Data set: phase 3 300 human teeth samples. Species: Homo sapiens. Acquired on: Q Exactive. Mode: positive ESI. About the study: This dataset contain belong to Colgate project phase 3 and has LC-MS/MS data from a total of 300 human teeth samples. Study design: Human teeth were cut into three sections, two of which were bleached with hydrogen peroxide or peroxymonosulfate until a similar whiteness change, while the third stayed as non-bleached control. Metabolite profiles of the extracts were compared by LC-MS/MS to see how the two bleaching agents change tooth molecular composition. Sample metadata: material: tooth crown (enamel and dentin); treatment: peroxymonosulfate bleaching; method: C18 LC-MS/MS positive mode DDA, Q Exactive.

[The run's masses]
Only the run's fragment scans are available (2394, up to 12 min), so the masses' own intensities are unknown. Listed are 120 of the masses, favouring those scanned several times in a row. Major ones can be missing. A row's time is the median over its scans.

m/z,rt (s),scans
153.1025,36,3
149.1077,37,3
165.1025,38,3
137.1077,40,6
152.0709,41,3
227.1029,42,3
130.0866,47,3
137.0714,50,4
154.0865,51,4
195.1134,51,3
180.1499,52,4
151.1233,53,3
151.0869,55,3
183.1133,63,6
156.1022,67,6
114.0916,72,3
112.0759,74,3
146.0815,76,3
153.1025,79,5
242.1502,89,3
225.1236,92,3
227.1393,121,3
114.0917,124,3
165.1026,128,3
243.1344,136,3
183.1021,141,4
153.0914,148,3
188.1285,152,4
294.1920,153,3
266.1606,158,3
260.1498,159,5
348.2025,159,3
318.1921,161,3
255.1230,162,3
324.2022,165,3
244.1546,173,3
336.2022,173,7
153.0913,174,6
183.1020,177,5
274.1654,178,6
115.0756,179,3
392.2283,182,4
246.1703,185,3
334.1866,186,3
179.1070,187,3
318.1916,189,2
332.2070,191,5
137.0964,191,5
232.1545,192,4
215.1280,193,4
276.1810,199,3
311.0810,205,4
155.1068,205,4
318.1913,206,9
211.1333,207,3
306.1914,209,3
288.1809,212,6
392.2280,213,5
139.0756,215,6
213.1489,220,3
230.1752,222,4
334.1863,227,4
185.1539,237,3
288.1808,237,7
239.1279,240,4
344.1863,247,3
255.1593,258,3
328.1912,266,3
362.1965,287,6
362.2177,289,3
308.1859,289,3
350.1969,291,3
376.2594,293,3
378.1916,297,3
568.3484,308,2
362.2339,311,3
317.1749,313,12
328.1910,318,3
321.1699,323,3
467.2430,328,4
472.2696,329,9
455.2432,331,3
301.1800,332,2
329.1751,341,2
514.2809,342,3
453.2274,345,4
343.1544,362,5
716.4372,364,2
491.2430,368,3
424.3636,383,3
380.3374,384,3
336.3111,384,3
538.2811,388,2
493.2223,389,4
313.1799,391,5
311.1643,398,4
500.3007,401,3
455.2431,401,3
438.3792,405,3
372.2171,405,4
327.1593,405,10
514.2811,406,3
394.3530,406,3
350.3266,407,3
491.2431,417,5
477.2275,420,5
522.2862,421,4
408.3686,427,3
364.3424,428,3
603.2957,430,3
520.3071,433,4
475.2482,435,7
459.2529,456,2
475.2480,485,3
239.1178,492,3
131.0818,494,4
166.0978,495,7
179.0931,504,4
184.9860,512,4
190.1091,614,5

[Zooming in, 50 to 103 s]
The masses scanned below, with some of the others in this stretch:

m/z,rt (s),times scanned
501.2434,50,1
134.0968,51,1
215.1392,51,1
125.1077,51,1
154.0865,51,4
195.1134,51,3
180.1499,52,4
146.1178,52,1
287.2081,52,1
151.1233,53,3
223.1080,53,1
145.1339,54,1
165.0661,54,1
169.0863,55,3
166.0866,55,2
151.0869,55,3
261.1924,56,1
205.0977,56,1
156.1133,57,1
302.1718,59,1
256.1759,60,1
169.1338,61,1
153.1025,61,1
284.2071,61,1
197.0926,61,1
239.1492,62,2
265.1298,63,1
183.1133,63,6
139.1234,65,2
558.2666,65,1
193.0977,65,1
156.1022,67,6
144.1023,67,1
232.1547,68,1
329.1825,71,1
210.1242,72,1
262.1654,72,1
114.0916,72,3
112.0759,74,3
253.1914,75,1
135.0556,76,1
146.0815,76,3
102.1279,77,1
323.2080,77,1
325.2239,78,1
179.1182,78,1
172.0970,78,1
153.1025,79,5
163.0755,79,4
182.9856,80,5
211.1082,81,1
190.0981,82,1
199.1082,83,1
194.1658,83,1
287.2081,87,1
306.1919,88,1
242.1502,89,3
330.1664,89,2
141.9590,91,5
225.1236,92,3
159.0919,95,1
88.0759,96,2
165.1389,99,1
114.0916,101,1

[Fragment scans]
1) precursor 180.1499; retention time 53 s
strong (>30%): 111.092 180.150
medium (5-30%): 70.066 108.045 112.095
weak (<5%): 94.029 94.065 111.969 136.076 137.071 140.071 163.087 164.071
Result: Ion formula C10H18N3+; adduct and structure open. A better scan would help confirm this. Estimated probability 0.97.
Assigned peaks:
70.066 C4H8N+
94.065 C6H8N+ loss of C4H10N2
111.092 C6H11N2+ loss of C4H7N
180.150 precursor

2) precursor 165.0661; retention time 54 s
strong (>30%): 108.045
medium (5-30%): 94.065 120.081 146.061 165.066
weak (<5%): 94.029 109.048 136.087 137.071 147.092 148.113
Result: Ion C8H9N2O2+, likely [M+H]+ of C8H8N2O2; structure open. Estimated probability 0.76.
Assigned peaks:
94.065 C6H8N+ loss of C2HNO2
108.045 C6H6NO+ loss of C2H3NO
137.071 C7H9N2O+ loss of CO
165.066 precursor

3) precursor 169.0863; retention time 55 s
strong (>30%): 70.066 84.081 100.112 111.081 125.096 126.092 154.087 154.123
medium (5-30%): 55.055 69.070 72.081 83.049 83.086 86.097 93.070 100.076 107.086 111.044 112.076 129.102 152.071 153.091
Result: Precursor loses CO2 to 125.096, C3H2O3 to 83.086. Low-mass fragments fit 125.096 C8H13O+, 112.076 C6H10NO+, 111.081 C7H11O+, 111.044 C6H7O2+, 107.086 C8H11+, 100.076 C5H10NO+, 93.070 C7H9+, 83.086 C6H11+, 83.049 C5H7O+, 69.070 C5H9+, 55.055 C4H7+.

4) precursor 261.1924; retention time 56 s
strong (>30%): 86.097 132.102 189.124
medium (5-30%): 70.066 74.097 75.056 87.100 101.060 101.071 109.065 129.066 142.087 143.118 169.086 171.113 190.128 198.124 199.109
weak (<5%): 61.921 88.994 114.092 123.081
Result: Tentative composition C11H25N4O3+. Estimated probability 0.75.
Assigned peaks:
70.066 C4H8N+
74.097 C4H12N+
75.056 C2H7N2O+
86.097 C5H12N+
101.060 C5H9O2+
101.071 C4H9N2O+
109.065 C7H9O+
114.092 C6H12NO+
129.066 C5H9N2O2+
132.102 C6H14NO2+
142.087 C7H12NO2+
143.118 C7H15N2O+
171.113 C8H15N2O2+ loss of C3H10N2O
189.124 C8H17N2O3+ loss of C3H8N2
198.124 C9H16N3O2+

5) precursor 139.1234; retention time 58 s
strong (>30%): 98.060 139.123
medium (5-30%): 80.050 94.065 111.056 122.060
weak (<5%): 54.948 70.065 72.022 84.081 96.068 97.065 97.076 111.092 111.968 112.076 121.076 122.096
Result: Ion formula C8H15N2+; adduct and structure open. A better scan would help confirm this.

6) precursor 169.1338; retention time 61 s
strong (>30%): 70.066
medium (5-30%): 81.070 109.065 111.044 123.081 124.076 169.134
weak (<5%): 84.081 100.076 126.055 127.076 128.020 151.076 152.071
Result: Ion C9H17N2O+, likely [M+H]+ of C9H16N2O; structure open. Estimated probability 0.88.
Assigned peaks:
70.066 C4H8N+ loss of C5H9NO
81.070 C6H9+ loss of C3H8N2O
100.076 C5H10NO+ loss of C4H7N
109.065 C7H9O+ loss of C2H8N2
124.076 C7H10NO+ loss of C2H7N
169.134 precursor

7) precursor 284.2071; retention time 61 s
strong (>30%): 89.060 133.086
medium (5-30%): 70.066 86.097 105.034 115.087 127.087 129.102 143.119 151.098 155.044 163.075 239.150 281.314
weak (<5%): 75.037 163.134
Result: Ion C12H30NO6+, likely [M+NH4]+ of C12H26O6; structure open. Estimated probability 0.81.
Assigned peaks:
89.060 C4H9O2+
105.034 C7H5O+
133.086 C6H13O3+
151.098 C6H15O4+
163.134 C8H19O3+
239.150 C10H23O6+ loss of C2H7N
Candidates for C12H26O6 [M+NH4]+, with the chance of each:
3,6,9,12,15-Pentaoxaheptadecan-1-ol, CCOCCOCCOCCOCCOCCO (0.16)
other (0.84)

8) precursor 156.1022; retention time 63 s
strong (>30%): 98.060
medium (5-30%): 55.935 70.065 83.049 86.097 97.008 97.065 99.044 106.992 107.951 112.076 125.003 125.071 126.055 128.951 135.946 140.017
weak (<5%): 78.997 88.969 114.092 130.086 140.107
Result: Ion C8H14NO2+, likely [M+H]+ of C8H13NO2; structure open. Estimated probability 0.86.
Assigned peaks:
70.065 C4H8N+ loss of C4H6O2
83.049 C5H7O+ loss of C3H7NO
86.097 C5H12N+ loss of C3H2O2
97.065 C6H9O+ loss of C2H5NO
98.060 C5H8NO+ loss of C3H6O
99.044 C5H7O2+ loss of C3H7N
112.076 C6H10NO+ loss of C2H4O
114.092 C6H12NO+ loss of C2H2O
126.055 C6H8NO2+ loss of C2H6
130.086 C6H12NO2+ loss of C2H2

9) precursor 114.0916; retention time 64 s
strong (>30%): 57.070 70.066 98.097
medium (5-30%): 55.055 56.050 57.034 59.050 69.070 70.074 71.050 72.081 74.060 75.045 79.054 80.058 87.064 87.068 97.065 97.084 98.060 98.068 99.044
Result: Ion C6H12NO+, likely [M+H]+ of C6H11NO; structure open. Estimated probability 0.80.
Assigned peaks:
55.055 C4H7+ loss of C2H5NO
56.050 C3H6N+ loss of C3H6O
57.034 C3H5O+ loss of C3H7N
57.070 C4H9+ loss of C2H3NO
59.050 C3H7O+ loss of C3H5N
69.070 C5H9+ loss of CH3NO
70.066 C4H8N+ loss of C2H4O
71.050 C4H7O+ loss of C2H5N
72.081 C4H10N+ loss of C2H2O
74.060 C3H8NO+ loss of C3H4
79.054 C6H7+ loss of H2O + NH3
97.065 C6H9O+ loss of NH3
98.060 C5H8NO+ loss of CH4

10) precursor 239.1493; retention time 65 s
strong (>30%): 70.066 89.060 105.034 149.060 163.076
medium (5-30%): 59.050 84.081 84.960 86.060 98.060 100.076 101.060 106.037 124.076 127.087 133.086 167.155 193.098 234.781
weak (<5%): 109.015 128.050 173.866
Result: Low-mass fragments fit 167.155 C10H19N2+, 133.086 C6H13O3+, 127.087 C6H11N2O+, 124.076 C7H10NO+, 100.076 C5H10NO+, 98.060 C5H8NO+, 89.060 C4H9O2+, 86.060 C4H8NO+, 84.081 C5H10N+, 70.066 C4H8N+, 59.050 C3H7O+. Commonly read as 133.086 (polyethylene glycol unit), 89.060 (polyethylene glycol unit), 70.066 (proline immonium), though other structures fit.

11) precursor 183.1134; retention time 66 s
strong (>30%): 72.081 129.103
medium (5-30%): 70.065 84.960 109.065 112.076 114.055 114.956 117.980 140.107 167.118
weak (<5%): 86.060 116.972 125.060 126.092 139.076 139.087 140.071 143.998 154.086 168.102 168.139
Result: Tentative composition C9H15N2O2+. Estimated probability 0.74.
Assigned peaks:
70.065 C4H8N+
72.081 C4H10N+
109.065 C7H9O+ loss of C2H6N2O
112.076 C6H10NO+ loss of C3H5NO
114.055 C5H8NO2+ loss of C4H7N
126.092 C7H12NO+ loss of C2H3NO
129.103 C6H13N2O+ loss of C3H2O
139.076 C8H11O2+ loss of CH4N2
140.107 C8H14NO+ loss of HNCO

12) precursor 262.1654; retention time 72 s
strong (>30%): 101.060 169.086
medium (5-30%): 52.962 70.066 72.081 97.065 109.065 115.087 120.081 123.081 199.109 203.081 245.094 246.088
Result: Tentative composition C12H24NO5+. Estimated probability 0.86.
Assigned peaks:
97.065 C6H9O+
101.060 C5H9O2+
109.065 C7H9O+
169.086 C9H13O3+

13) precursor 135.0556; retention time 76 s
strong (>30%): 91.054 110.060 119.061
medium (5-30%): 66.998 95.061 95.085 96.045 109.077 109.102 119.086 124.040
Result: Tentative composition C7H7N2O+.

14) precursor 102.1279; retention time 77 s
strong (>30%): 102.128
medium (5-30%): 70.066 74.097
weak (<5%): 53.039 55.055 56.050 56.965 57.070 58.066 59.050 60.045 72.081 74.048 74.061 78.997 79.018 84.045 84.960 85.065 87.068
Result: Ion C6H16N+, likely [M+H]+ of C6H15N; structure open.

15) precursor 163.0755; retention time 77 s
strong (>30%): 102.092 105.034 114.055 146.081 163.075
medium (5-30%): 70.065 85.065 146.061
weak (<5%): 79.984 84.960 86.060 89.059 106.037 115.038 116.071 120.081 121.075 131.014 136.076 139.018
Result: Low-mass fragments fit 102.092 C5H12NO+, 85.065 C5H9O+, 70.065 C4H8N+. Commonly read as 70.065 (proline immonium), though other structures fit.

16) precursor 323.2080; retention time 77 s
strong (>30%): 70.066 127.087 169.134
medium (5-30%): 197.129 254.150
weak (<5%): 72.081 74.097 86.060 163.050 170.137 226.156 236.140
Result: Ion C16H27N4O3+, likely [M+H]+ of C16H26N4O3; structure open. Estimated probability 0.85.
Assigned peaks:
70.066 C4H8N+
127.087 C6H11N2O+
169.134 C9H17N2O+
197.129 C10H17N2O2+
236.140 C12H18N3O2+ loss of C4H9NO
254.150 C12H20N3O3+ loss of C4H7N

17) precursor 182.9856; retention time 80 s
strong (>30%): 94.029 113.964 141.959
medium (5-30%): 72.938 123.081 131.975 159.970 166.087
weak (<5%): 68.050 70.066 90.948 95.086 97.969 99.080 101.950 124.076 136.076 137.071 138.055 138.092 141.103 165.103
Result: Probably not a sample metabolite as such: iron adduct ion, FeC5H7N2O2+. Estimated probability 0.70.

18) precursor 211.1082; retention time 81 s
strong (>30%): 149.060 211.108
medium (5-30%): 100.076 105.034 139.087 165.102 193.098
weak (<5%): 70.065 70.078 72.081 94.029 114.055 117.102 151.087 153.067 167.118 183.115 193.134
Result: Ion C10H15N2O3+, likely [M+H]+ of C10H14N2O3; structure open. Estimated probability 0.77.
Assigned peaks:
70.065 C4H8N+
72.081 C4H10N+
94.029 C5H4NO+
100.076 C5H10NO+
105.034 C7H5O+
114.055 C5H8NO2+ loss of C5H7NO
139.087 C7H11N2O+ loss of C3H4O2
149.060 C9H9O2+ loss of CH6N2O
151.087 C8H11N2O+ loss of C2H4O2
165.102 C9H13N2O+ loss of CH2O2
167.118 C9H15N2O+ loss of CO2
193.098 C10H13N2O2+ loss of H2O
211.108 precursor
Candidates for C10H14N2O3 [M+H]+, with the chance of each:
Cyclic-Pro-hyp, O=C1C2CC(O)CN2C(=O)C2CCCN12 (0.04)
3-methyl-2-(1H-pyrrole-2-carbonylamino)butanoic acid, CC(C)C(NC(=O)c1ccc[nH]1)C(=O)O (0.04)
Pelopurin A, O=C1C2CCCN2C(=O)C2(O)CCCN12 (0.03)
other (0.89)

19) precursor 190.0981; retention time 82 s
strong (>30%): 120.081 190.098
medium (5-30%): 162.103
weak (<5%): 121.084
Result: Tentative composition C10H12N3O+. A better scan would help confirm this. Estimated probability 0.81.
Assigned peaks:
120.081 C8H10N+ loss of C2H2N2O
162.103 C9H12N3+ loss of CO
190.098 precursor

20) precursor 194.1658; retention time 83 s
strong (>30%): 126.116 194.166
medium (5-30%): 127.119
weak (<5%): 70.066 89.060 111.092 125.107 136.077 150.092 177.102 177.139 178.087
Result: Tentative composition C11H20N3+. The call may need more than this one scan. Estimated probability 0.71.
Assigned peaks:
111.092 C6H11N2+ loss of C5H9N
125.107 C7H13N2+ loss of C4H7N
194.166 precursor

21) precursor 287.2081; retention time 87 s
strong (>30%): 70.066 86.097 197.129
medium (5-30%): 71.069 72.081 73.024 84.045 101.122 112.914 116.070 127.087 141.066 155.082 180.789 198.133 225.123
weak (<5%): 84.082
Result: Tentative composition C13H27N4O3+. The call may need more than this one scan. Estimated probability 0.51.
Assigned peaks:
70.066 C4H8N+
72.081 C4H10N+
84.045 C4H6NO+
84.082 C5H10N+
86.097 C5H12N+
116.070 C5H10NO2+
127.087 C6H11N2O+
141.066 C6H9N2O2+
155.082 C7H11N2O2+
197.129 C10H17N2O2+ loss of C3H10N2O

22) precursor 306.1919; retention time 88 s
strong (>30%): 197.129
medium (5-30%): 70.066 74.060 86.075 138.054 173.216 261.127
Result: Low-mass fragments fit 74.060 C3H8NO+, 70.066 C4H8N+.

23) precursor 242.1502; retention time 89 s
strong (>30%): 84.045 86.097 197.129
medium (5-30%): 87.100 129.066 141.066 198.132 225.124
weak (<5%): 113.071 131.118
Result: [M+H]+ of C11H19N3O3; a weak lead is CC(C)CC1NC(=O)C(CCC(N)=O)NC1=O or something close to it. Estimated probability 0.51.
Assigned peaks:
84.045 C4H6NO+
86.097 C5H12N+
129.066 C5H9N2O2+
141.066 C6H9N2O2+
197.129 C10H17N2O2+ loss of CH3NO
225.124 C11H17N2O3+ loss of NH3

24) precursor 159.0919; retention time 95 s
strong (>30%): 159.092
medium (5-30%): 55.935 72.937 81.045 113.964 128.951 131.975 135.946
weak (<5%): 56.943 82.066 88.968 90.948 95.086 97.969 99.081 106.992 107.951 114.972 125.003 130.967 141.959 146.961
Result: Ion C10H11N2+, likely [M+H]+ of C10H10N2; structure open.

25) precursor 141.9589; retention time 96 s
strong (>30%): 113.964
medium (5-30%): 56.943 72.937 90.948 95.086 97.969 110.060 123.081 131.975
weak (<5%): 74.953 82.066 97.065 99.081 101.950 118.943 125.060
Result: Probably not a sample metabolite as such: iron adduct ion, FeC3H4NO2+. Estimated probability 0.97.

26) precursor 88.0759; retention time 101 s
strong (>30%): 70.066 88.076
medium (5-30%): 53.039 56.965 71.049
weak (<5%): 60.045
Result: Ion C4H10NO+, likely [M+H]+ of C4H9NO; structure open. A better scan would help confirm this. Estimated probability 0.89.
Assigned peaks:
53.039 C4H5+ loss of H2O + NH3
70.066 C4H8N+ loss of H2O
71.049 C4H7O+ loss of NH3
88.076 precursor
Candidates for C4H9NO [M+H]+, with the chance of each:
3-iminobutan-2-ol, CC(=N)C(C)O (0.12)
4-iminobutan-2-ol, CC(O)CC=N (0.07)
4-iminobutan-1-ol, N=CCCCO (0.05)
other (0.76)

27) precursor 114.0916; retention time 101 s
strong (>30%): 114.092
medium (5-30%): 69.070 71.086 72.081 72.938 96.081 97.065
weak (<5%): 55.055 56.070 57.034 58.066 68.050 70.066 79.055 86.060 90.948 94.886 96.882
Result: Ion C6H12NO+, likely [M+H]+ of C6H11NO; structure open. Estimated probability 0.88.
Assigned peaks:
55.055 C4H7+ loss of C2H5NO
57.034 C3H5O+ loss of C3H7N
58.066 C3H8N+ loss of C3H4O
68.050 C4H6N+ loss of C2H6O
69.070 C5H9+ loss of CH3NO
70.066 C4H8N+ loss of C2H4O
71.086 C5H11+ loss of HNCO
72.081 C4H10N+ loss of C2H2O
79.055 C6H7+ loss of H2O + NH3
86.060 C4H8NO+ loss of C2H4
96.081 C6H10N+ loss of H2O
97.065 C6H9O+ loss of NH3
114.092 precursor

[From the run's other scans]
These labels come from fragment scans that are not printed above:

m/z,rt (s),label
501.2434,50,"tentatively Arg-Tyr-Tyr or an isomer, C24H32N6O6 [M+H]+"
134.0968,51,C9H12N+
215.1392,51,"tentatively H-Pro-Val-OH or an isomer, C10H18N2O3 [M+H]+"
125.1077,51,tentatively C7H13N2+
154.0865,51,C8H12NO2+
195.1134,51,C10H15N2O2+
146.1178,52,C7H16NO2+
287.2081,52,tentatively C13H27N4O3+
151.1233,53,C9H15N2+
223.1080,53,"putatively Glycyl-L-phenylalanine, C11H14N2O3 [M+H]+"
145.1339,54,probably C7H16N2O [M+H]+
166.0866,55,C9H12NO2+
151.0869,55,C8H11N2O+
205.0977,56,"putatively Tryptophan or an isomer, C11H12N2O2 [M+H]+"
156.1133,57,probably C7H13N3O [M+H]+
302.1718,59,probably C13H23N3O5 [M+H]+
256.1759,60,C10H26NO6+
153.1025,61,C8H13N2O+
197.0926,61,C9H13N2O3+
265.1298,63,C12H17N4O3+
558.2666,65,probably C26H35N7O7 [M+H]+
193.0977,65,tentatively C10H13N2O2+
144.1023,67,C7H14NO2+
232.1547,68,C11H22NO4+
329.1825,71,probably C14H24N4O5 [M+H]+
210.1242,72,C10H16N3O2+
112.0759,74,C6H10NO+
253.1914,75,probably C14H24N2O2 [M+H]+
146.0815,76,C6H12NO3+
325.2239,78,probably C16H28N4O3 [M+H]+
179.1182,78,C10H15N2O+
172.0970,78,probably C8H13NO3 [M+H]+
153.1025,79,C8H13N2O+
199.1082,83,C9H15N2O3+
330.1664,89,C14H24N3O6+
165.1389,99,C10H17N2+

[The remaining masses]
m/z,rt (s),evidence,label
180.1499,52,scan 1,probably C10H18N3+
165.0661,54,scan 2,probably C8H8N2O2 [M+H]+
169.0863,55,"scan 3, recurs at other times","unlabelled (perhaps background, or a peak's tail)"
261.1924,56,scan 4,tentatively C11H25N4O3+
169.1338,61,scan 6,probably C9H16N2O [M+H]+
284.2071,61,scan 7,probably C12H26O6 [M+NH4]+
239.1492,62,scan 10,unlabelled
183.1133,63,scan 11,tentatively C9H15N2O2+
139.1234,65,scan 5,probably C8H15N2+
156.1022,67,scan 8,probably C8H13NO2 [M+H]+
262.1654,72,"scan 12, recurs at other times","tentatively C12H24NO5+ (perhaps background, or a peak's tail)"
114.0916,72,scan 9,probably C6H11NO [M+H]+
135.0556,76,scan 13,tentatively C7H7N2O+
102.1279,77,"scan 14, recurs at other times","probably C6H15N [M+H]+ (perhaps background, or a peak's tail)"
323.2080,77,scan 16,probably C16H26N4O3 [M+H]+
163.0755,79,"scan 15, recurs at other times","unlabelled (perhaps background, or a peak's tail)"
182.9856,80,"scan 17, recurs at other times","probably an iron adduct ion (perhaps background, or a peak's tail)"
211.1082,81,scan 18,probably C10H14N2O3 [M+H]+
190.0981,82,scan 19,tentatively C10H12N3O+
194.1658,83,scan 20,tentatively C11H20N3+
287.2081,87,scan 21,tentatively C13H27N4O3+
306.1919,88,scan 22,unlabelled
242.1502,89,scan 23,"tentatively CC(C)CC1NC(=O)C(CCC(N)=O)NC1=O or an isomer, C11H19N3O3 [M+H]+"
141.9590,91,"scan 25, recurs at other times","probably an iron adduct ion (perhaps background, or a peak's tail)"
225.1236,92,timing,probably [M+H-NH3]+ of the molecule that gives 242.1502 (tentatively CC(C)CC1NC(=O)C(CCC(N)=O)NC1=O or an isomer)
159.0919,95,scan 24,probably C10H10N2 [M+H]+
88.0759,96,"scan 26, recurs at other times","probably C4H9NO [M+H]+ (perhaps background, or a peak's tail)"
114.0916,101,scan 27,probably C6H11NO [M+H]+

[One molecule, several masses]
- At 89 s, 2 masses probably come from one molecule, tentatively CC(C)CC1NC(=O)C(CCC(N)=O)NC1=O or an isomer (C11H19N3O3): 242.1502 [M+H]+ and 225.1236 [M+H-NH3]+.